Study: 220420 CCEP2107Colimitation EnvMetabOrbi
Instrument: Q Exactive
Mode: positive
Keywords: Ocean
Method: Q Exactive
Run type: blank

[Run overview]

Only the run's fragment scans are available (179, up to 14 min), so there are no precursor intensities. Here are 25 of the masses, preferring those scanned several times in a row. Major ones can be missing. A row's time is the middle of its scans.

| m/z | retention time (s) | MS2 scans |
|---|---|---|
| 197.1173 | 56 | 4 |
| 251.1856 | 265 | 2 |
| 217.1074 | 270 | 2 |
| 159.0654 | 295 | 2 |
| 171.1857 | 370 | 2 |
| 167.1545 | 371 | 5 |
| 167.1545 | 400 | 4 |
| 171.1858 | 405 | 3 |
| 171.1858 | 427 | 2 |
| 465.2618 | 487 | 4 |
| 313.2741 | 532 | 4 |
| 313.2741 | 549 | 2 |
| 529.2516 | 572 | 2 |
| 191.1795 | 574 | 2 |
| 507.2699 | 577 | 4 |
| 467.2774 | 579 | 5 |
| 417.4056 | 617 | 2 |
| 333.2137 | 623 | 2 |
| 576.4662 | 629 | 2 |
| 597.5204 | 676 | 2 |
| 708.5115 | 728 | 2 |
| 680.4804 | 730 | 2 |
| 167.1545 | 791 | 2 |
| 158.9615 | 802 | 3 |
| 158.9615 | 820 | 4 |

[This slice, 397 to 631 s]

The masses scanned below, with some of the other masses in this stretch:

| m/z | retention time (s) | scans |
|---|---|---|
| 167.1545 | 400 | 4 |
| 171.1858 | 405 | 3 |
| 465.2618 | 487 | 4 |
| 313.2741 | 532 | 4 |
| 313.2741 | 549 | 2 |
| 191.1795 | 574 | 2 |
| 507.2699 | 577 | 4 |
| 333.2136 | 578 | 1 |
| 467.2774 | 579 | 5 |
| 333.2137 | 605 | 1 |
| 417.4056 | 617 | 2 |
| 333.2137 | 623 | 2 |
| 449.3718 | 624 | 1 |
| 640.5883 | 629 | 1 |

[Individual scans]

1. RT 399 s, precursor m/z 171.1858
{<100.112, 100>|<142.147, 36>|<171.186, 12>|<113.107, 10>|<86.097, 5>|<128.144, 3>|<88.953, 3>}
Ion C10H23N2+, likely [M+H]+ of C10H22N2; structure open.
Possible structures for C10H22N2 [M+H]+ (probability):
  N,N,N',N'-tetraethylethene-1,2-diamine, CCN(C=CN(CC)CC)CC (0.17)
  other (0.83)
Peak assignments:
  m/z 171.186 C10H23N2+ precursor
  m/z 113.107 C6H13N2+ (loss of C4H10)
  m/z 100.112 C6H14N+ (loss of C4H9N)
  m/z 86.097 C5H12N+ (loss of C5H11N)

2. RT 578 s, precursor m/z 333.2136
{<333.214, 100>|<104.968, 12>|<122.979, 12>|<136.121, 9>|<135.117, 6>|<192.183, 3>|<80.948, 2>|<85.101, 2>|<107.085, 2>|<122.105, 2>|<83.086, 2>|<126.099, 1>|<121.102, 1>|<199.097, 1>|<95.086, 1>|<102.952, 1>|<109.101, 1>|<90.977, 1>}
Small ions: 135.117 C10H15+, 121.102 C9H13+, 109.101 C8H13+, 107.085 C8H11+, 95.086 C7H11+, 85.101 C6H13+, 83.086 C6H11+.

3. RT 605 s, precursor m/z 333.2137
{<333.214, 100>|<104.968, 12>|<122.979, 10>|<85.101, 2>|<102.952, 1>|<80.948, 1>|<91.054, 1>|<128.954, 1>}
Small ions: 91.054 C7H7+, 85.101 C6H13+.

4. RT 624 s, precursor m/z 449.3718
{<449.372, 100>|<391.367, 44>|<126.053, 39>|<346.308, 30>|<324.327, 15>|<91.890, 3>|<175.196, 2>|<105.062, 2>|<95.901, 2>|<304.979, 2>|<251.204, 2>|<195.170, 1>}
Tentatively carboxymethyl-dimethyl-[3-(octadecanoylamino)propyl]azanium, CCCCCCCCCCCCCCCCCC(=O)NCCC[N+](C)(C)CC(=O)[O-] or a related isomer (C25H50N2O3, [M+Na]+).
Peak assignments:
  m/z 449.372 C25H50N2NaO3+ precursor
  m/z 391.367 C23H48N2NaO+ (loss of C2H2O2)
  m/z 346.308 C21H41NNaO+
  m/z 324.327 C21H42NO+
  m/z 126.053 C4H9NNaO2+

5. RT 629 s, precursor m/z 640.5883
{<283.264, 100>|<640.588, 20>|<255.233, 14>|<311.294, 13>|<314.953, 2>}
Best ion formula, uncertain: C39H78NO5+.
Peak assignments:
  m/z 640.588 C39H78NO5+ precursor
  m/z 311.294 C20H39O2+
  m/z 283.264 C18H35O2+
  m/z 255.233 C16H31O2+

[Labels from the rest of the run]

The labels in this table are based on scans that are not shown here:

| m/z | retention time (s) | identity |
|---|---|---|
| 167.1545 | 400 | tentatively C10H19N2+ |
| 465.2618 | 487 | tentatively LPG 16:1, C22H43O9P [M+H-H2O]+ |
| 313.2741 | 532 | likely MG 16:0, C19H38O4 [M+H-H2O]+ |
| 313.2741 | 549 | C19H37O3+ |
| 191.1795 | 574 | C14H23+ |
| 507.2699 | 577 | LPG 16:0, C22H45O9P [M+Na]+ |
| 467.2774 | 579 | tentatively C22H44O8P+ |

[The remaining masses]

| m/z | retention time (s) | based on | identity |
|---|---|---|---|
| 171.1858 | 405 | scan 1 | probably C10H22N2 [M+H]+ |
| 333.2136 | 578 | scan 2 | no label |
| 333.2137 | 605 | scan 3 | no label |
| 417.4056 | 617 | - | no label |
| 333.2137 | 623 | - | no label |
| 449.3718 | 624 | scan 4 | tentatively carboxymethyl-dimethyl-[3-(octadecanoylamino)propyl]azanium or an isomer, C25H50N2O3 [M+Na]+, usually a lab contaminant |
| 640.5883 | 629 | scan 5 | tentatively C39H78NO5+ |